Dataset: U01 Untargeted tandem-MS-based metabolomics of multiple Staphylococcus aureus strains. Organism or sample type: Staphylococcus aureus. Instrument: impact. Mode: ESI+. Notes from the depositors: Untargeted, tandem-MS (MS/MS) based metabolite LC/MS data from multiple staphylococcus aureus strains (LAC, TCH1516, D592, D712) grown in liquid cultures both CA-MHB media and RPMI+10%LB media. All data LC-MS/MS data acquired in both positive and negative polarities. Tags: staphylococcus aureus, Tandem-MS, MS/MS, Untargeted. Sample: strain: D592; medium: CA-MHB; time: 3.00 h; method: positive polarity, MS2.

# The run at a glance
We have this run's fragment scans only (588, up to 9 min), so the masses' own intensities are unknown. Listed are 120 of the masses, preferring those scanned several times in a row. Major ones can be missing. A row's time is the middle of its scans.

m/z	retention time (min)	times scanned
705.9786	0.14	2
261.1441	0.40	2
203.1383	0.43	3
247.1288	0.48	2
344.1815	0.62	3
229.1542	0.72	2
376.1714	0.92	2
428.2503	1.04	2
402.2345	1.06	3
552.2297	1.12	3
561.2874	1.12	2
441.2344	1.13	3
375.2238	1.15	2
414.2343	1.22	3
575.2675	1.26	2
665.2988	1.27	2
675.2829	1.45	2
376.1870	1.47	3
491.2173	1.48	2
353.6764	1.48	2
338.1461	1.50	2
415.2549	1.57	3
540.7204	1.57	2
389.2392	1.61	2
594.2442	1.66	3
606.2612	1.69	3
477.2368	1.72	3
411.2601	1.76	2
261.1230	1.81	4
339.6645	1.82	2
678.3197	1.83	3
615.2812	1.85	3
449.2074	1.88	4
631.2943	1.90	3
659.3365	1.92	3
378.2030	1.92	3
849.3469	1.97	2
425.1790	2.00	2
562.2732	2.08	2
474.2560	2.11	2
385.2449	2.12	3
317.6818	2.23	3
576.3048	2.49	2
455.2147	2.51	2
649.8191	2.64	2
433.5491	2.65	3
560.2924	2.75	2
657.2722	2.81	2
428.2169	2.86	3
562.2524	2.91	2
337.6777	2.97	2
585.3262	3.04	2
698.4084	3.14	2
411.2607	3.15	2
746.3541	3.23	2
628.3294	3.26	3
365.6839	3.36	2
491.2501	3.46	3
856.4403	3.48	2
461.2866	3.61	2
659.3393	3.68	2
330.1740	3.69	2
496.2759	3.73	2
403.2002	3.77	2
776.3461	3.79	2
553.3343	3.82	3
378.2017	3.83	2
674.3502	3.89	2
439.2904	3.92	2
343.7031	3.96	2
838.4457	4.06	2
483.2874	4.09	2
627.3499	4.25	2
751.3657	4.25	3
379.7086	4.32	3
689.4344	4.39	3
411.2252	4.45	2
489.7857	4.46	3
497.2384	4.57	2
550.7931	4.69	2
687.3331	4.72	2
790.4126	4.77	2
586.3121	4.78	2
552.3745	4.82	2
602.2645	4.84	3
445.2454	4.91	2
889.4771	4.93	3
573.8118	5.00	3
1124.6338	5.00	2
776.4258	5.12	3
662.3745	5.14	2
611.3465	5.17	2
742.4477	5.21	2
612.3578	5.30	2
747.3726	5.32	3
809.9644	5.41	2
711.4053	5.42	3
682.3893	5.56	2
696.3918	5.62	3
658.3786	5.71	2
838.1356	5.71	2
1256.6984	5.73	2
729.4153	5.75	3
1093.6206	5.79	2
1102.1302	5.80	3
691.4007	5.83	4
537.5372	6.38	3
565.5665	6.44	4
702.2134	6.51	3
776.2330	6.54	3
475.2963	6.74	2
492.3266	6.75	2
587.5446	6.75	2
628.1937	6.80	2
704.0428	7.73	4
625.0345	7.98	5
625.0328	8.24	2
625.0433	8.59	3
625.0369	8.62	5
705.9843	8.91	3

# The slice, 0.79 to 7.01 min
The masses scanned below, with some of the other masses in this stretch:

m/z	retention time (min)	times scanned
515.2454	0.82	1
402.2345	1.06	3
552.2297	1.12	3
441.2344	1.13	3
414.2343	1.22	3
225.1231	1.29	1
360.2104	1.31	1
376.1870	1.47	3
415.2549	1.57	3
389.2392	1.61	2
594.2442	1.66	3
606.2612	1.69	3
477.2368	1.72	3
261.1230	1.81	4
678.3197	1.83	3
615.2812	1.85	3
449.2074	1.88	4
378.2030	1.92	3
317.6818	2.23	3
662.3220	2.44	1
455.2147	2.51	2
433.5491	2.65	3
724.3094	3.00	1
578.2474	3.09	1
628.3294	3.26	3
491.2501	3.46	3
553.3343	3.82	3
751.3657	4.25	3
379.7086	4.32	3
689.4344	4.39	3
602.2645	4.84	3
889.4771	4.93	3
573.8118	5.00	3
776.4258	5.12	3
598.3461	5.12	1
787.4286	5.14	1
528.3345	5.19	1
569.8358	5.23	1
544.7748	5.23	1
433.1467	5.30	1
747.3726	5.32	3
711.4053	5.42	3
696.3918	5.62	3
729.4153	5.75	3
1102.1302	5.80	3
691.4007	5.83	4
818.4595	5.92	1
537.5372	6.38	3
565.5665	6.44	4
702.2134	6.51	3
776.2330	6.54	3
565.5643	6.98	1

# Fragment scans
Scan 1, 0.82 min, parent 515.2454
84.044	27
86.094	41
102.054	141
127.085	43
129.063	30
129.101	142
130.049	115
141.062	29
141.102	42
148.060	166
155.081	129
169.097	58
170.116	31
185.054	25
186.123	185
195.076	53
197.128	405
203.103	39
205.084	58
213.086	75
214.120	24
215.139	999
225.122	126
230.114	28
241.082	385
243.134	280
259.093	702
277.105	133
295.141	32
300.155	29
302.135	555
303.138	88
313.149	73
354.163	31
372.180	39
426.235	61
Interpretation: Best ion formula, uncertain: C21H35N6O9+.
Peaks: 102.054 C4H8NO2+; 130.049 C5H8NO3+; 141.102 C7H13N2O+; 155.081 C7H11N2O2+; 169.097 C8H13N2O2+; 186.123 C8H16N3O2+; 195.076 C9H11N2O3+; 197.128 C10H17N2O2+; 215.139 C10H19N2O3+; 225.122 C11H17N2O3+; 426.235 C19H32N5O6+ (loss of C2H3NO3)

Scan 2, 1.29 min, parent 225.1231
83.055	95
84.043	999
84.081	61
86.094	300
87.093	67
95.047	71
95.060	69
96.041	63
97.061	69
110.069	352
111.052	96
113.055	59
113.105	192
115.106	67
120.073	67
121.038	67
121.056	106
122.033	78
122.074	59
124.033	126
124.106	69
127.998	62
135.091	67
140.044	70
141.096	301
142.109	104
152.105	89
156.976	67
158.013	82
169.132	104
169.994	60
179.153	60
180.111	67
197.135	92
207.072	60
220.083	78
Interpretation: C11H17N2O3+; most likely C11H16N2O3 as [M+H]+. No structure assigned.
Peaks: 84.043 C4H6NO+ (loss of C7H11NO2); 84.081 C5H10N+ (loss of C6H7NO3); 95.060 C5H7N2+ (loss of C6H10O3); 113.105 C6H13N2+ (loss of C5H4O3); 135.091 C8H11N2+ (loss of C3H6O3); 152.105 C9H14NO+ (loss of C2H3NO2); 169.132 C9H17N2O+ (loss of C2O2)

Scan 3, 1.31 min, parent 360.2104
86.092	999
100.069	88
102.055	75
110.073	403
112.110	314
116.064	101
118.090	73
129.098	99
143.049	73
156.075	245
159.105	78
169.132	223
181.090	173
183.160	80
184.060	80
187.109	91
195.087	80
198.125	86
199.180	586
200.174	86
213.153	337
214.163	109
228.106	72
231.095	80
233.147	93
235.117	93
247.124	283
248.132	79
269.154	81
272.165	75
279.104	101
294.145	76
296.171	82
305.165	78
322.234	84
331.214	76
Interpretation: Composition C16H30N3O6+; not identified further. A better scan would help confirm this.

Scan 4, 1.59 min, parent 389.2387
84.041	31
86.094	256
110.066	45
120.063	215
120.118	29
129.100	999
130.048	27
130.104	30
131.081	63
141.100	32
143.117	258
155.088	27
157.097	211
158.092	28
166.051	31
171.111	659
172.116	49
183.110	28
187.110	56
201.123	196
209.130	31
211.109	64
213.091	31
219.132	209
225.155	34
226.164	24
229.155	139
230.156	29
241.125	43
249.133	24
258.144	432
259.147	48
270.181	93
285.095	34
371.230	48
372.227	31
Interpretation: C17H33N4O6+; most likely C17H32N4O6 as [M+H]+. No structure assigned.
Ranked candidates for C17H32N4O6 [M+H]+: CC(C)CC(N)C(=O)NCC(=O)NC(C(=O)NC(C(=O)O)C(C)O)C(C)C (in silico), p=0.07; CCC(C)C(N)C(=O)NCC(=O)NC(C(=O)NC(C(=O)O)C(C)O)C(C)C (in silico), p=0.06; none of these, p=0.87
Peaks: 131.081 C5H11N2O2+; 143.117 C7H15N2O+; 157.097 C7H13N2O2+; 171.111 C8H15N2O2+; 201.123 C9H17N2O3+ (loss of C8H16N2O3); 219.132 C9H19N2O4+ (loss of C8H14N2O2); 229.155 C11H21N2O3+ (loss of C6H12N2O3); 258.144 C11H20N3O4+ (loss of C6H13NO2); 270.181 C13H24N3O3+ (loss of C4H9NO3); 371.230 C17H31N4O5+ (loss of H2O)

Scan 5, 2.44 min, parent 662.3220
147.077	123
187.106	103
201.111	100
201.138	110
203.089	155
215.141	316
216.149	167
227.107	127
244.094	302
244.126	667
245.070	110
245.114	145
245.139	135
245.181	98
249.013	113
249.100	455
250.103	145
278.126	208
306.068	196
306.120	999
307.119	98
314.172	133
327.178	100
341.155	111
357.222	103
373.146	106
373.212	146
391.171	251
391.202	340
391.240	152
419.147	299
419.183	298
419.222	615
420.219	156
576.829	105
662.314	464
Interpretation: C29H44N9O9+; most likely C29H43N9O9 as [M+H]+. No structure assigned. A better scan would help confirm this.
Ranked candidates for C29H43N9O9 [M+H]+: CC(C)CC(NC(=O)CNC(=O)C(Cc1cnc[nH]1)NC(=O)C1CCC(=O)N1)C(=O)N1CCCC1C(=O)NC(CCC(N)=O)C(=O)O (in silico), p=0.08; CCC(C)C(NC(=O)CNC(=O)C(Cc1cnc[nH]1)NC(=O)C1CCC(=O)N1)C(=O)N1CCCC1C(=O)NC(CCC(N)=O)C(=O)O (in silico), p=0.06; none of these, p=0.86
Peaks: 147.077 C5H11N2O3+; 187.106 C8H15N2O3+; 201.138 C13H17N2+; 216.149 C13H18N3+; 227.107 C15H15O2+; 245.181 C8H21N8O+; 249.100 C16H13N2O+; 278.126 C17H16N3O+; 419.147 C14H23N6O9+

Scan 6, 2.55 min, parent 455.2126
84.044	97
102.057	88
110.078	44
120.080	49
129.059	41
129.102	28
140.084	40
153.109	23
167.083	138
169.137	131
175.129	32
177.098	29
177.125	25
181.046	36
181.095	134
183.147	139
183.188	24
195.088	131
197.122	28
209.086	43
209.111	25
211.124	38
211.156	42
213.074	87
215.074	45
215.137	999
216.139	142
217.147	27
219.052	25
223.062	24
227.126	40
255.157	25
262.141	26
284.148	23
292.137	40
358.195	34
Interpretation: C20H31N4O8+; most likely C20H30N4O8 as [M+H]+. No structure assigned. Likely class: Polypeptides. A better scan would help confirm this.
Ranked candidates for C20H30N4O8 [M+H]+: CC(C)C(NC(=O)C1CCCN1C(=O)C(CCC(=O)O)NC(=O)C1CCC(=O)N1)C(=O)O (in silico), p=0.20; none of these, p=0.80
Peaks: 84.044 C4H6NO+; 120.080 C8H10N+; 181.095 C9H13N2O2+; 183.147 C10H19N2O+; 209.086 C5H13N4O5+; 213.074 C10H13O5+; 215.137 C10H19N2O3+

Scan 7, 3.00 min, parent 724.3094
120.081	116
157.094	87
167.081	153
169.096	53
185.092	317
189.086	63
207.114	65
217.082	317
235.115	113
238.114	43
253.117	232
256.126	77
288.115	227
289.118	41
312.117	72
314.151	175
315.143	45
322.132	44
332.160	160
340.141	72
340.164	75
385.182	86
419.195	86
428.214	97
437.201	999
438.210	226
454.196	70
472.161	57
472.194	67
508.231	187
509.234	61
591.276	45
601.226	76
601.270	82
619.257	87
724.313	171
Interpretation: C31H46N7O13+; most likely C31H45N7O13 as [M+H]+. No structure assigned.
Ranked candidates for C31H45N7O13 [M+H]+: CC(NC(=O)C(CCC(=O)O)NC(=O)C(N)CO)C(=O)N1CCCC1C(=O)NC(CO)C(=O)NC(Cc1ccccc1)C(=O)NC(CO)C(=O)O (in silico), p=0.16; CC(NC(=O)C(CO)NC(=O)C(N)CCC(=O)O)C(=O)N1CCCC1C(=O)NC(CO)C(=O)NC(Cc1ccccc1)C(=O)NC(CO)C(=O)O (in silico), p=0.04; none of these, p=0.80
Peaks: 120.081 C8H10N+; 167.081 C8H11N2O2+; 169.096 C8H13N2O2+; 185.092 C8H13N2O3+; 189.086 C7H13N2O4+; 207.114 C11H15N2O2+; 238.114 C6H16N5O5+; 288.115 C6H18N5O8+; 314.151 C22H20NO+; 340.164 C19H22N3O3+; 601.270 C26H41N4O12+ (loss of C5H5N3O); 724.313 C31H46N7O13+ (precursor)

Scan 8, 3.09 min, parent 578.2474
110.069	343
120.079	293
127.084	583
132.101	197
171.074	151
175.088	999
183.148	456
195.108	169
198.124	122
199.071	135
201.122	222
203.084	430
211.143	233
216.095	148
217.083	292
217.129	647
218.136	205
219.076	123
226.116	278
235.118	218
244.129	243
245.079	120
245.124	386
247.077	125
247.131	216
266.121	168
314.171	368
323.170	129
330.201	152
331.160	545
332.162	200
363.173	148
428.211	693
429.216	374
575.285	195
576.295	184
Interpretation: C23H40N5O10S+; most likely C23H39N5O10S as [M+H]+. No structure assigned. A better scan would help confirm this.
Peaks: 120.079 C8H10N+; 132.101 C6H14NO2+; 183.148 C10H19N2O+; 195.108 C5H15N4O4+; 199.071 C8H11N2O4+; 201.122 C9H17N2O3+; 211.143 C11H19N2O2+; 217.129 C8H17N4O3+; 219.076 C11H11N2O3+; 226.116 C10H16N3O3+; 244.129 C10H18N3O4+; 245.124 C9H17N4O4+; 247.131 C15H19O3+; 330.201 C15H28N3O5+

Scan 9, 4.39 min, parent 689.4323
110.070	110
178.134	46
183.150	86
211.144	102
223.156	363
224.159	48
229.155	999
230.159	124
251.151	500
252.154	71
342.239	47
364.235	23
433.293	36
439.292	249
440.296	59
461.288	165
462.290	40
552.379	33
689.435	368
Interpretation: Tentatively CC(C)CC(NC(=O)C1CCCN1C(=O)C(CC(C)C)NC(=O)C1CCCN1C(=O)C(CC(C)C)NC(=O)C(N)Cc1cnc[nH]1)C(=O)O or a related isomer (C34H56N8O7, [M+H]+).
Ranked candidates for C34H56N8O7 [M+H]+: CC(C)CC(NC(=O)C1CCCN1C(=O)C(CC(C)C)NC(=O)C1CCCN1C(=O)C(CC(C)C)NC(=O)C(N)Cc1cnc[nH]1)C(=O)O, p=0.31; CC(C)CC(N)C(=O)NC(Cc1cnc[nH]1)C(=O)NC(CC(C)C)C(=O)N1CCCC1C(=O)NC(CC(C)C)C(=O)N1CCCC1C(=O)O, p=0.04; none of these, p=0.65
Peaks: 110.070 C5H8N3+; 183.150 C10H19N2O+; 211.144 C11H19N2O2+; 229.155 C11H21N2O3+; 689.435 C34H57N8O7+ (precursor)

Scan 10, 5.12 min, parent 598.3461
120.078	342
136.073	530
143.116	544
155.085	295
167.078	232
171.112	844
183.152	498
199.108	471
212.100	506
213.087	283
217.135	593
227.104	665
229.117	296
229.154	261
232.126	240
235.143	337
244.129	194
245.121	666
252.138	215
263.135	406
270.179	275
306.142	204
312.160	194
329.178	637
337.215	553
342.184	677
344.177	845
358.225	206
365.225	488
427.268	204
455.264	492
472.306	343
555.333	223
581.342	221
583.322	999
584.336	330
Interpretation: Small ions: 155.085 C12H11+.

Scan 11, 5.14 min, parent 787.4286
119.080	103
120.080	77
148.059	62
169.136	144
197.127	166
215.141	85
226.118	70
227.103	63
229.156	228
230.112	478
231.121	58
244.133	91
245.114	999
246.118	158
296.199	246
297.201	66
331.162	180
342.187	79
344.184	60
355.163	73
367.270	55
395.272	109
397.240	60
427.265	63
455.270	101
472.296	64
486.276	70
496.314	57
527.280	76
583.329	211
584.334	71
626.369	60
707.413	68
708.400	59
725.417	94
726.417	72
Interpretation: Small ions: 120.080 C8H10N+, 119.080 C4H11N2O2+.

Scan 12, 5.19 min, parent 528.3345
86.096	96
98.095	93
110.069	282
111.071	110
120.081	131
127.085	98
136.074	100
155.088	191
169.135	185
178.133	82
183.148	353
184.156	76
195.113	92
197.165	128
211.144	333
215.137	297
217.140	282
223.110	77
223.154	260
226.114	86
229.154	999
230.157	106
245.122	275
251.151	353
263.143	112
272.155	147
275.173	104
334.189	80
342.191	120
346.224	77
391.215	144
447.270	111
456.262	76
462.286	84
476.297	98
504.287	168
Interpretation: Small ions: 120.081 C8H10N+, 98.095 C6H12N+, 86.096 C5H12N+.

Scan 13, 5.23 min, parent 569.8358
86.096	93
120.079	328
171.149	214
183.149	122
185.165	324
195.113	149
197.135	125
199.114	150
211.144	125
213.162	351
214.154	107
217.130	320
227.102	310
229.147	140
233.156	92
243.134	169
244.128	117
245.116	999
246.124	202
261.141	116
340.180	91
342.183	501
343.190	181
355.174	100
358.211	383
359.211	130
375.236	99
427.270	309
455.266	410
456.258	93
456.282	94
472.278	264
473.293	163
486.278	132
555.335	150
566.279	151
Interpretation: Small ions: 86.096 C5H12N+.

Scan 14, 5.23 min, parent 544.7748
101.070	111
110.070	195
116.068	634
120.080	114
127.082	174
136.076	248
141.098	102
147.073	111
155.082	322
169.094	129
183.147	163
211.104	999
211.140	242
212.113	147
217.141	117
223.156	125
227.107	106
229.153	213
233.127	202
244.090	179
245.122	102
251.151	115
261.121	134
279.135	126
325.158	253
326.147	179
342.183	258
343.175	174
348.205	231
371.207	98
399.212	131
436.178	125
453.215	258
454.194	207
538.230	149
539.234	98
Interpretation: Small ions: 136.076 C8H10NO+, 101.070 C4H9N2O+. Commonly read as 136.076 (tyrosine immonium), though other structures fit.

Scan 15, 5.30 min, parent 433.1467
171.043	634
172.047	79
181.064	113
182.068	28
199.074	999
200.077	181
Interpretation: Likely CCOc1ccc2ccccc2c1C(=O)NC(C(=O)O)C1NC(C(=O)O)C(C)(C)S1 (C21H24N2O6S, [M+H]+).
Ranked candidates for C21H24N2O6S [M+H]+: CCOc1ccc2ccccc2c1C(=O)NC(C(=O)O)C1NC(C(=O)O)C(C)(C)S1, p=0.70; none of these, p=0.30

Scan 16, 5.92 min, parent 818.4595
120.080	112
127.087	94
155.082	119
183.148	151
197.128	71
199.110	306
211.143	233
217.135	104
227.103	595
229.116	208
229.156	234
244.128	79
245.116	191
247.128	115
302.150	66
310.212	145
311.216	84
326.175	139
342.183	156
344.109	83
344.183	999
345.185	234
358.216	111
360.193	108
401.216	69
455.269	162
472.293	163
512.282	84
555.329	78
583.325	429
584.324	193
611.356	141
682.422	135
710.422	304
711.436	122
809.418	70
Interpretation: Small ions: 127.087 C6H11N2O+, 120.080 C8H10N+.

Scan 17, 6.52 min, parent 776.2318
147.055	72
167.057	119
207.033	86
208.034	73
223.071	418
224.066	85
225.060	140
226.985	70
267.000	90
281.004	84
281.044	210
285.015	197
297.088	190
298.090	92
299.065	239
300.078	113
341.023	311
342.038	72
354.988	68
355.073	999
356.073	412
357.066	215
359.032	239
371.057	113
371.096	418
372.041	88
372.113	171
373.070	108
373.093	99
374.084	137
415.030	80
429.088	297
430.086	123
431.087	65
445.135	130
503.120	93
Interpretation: Reads as siloxane background ion. A better scan would help confirm this.

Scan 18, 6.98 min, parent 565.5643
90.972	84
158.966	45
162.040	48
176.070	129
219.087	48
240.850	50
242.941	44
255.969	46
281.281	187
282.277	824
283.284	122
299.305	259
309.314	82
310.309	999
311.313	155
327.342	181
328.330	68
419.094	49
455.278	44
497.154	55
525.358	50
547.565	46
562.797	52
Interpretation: Tentatively N-[2-(hexadecanoylamino)ethyl]octadecanamide, CCCCCCCCCCCCCCCCCC(=O)NCCNC(=O)CCCCCCCCCCCCCCC or a related isomer (C36H72N2O2, [M+H]+). Likely class: Fatty Acyls.
Peaks: 281.281 C19H37O+; 282.277 C18H36NO+; 299.305 C18H39N2O+; 309.314 C21H41O+; 310.309 C20H40NO+

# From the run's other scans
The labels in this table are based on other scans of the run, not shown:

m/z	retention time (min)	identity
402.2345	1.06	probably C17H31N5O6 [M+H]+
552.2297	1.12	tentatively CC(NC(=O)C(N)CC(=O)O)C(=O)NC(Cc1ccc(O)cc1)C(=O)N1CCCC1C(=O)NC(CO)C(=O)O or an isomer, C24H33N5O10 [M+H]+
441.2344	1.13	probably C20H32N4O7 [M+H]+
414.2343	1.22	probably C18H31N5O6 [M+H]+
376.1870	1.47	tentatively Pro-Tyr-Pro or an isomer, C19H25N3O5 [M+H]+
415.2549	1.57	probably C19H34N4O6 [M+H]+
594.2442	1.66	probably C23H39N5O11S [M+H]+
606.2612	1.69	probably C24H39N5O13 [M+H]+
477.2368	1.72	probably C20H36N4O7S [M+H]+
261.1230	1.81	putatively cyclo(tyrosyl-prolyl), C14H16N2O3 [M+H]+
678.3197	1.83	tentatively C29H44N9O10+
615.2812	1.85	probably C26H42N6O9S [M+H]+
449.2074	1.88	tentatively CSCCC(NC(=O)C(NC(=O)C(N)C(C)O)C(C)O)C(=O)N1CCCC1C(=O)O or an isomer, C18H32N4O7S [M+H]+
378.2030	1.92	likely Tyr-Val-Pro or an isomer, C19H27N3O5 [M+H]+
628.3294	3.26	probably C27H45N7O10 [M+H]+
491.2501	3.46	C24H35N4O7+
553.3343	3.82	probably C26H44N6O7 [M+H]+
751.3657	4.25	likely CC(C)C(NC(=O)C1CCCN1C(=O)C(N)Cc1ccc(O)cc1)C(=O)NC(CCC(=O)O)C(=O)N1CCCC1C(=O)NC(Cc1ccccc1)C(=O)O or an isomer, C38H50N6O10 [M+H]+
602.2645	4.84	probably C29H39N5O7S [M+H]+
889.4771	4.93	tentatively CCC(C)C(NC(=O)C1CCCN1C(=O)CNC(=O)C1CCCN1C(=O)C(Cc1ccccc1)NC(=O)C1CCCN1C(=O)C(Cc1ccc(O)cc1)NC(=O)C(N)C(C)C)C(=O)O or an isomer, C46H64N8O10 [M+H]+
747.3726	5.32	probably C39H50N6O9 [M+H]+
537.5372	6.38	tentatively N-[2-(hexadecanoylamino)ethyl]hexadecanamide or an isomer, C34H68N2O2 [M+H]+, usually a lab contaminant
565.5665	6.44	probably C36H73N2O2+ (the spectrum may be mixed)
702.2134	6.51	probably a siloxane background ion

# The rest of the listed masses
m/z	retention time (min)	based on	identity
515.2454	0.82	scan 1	tentatively C21H35N6O9+
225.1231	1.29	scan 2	probably C11H16N2O3 [M+H]+
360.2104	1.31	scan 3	probably C16H30N3O6+
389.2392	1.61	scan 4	probably C17H32N4O6 [M+H]+
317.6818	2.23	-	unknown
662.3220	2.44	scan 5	probably C29H43N9O9 [M+H]+
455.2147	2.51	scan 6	probably C20H30N4O8 [M+H]+
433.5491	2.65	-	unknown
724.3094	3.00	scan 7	probably C31H45N7O13 [M+H]+
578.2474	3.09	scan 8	probably C23H39N5O10S [M+H]+
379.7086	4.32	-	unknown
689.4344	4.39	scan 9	tentatively CC(C)CC(NC(=O)C1CCCN1C(=O)C(CC(C)C)NC(=O)C1CCCN1C(=O)C(CC(C)C)NC(=O)C(N)Cc1cnc[nH]1)C(=O)O or an isomer, C34H56N8O7 [M+H]+
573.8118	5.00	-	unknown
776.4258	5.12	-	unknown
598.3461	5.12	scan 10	unknown
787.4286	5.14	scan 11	unknown
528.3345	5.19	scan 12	unknown
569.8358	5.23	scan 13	unknown
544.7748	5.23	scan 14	unknown
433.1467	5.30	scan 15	likely CCOc1ccc2ccccc2c1C(=O)NC(C(=O)O)C1NC(C(=O)O)C(C)(C)S1, C21H24N2O6S [M+H]+
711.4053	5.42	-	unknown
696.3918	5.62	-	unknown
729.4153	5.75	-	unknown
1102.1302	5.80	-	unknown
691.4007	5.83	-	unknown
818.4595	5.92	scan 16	unknown
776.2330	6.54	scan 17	probably a siloxane background ion
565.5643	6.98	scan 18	tentatively N-[2-(hexadecanoylamino)ethyl]octadecanamide or an isomer, C36H72N2O2 [M+H]+, usually a lab contaminant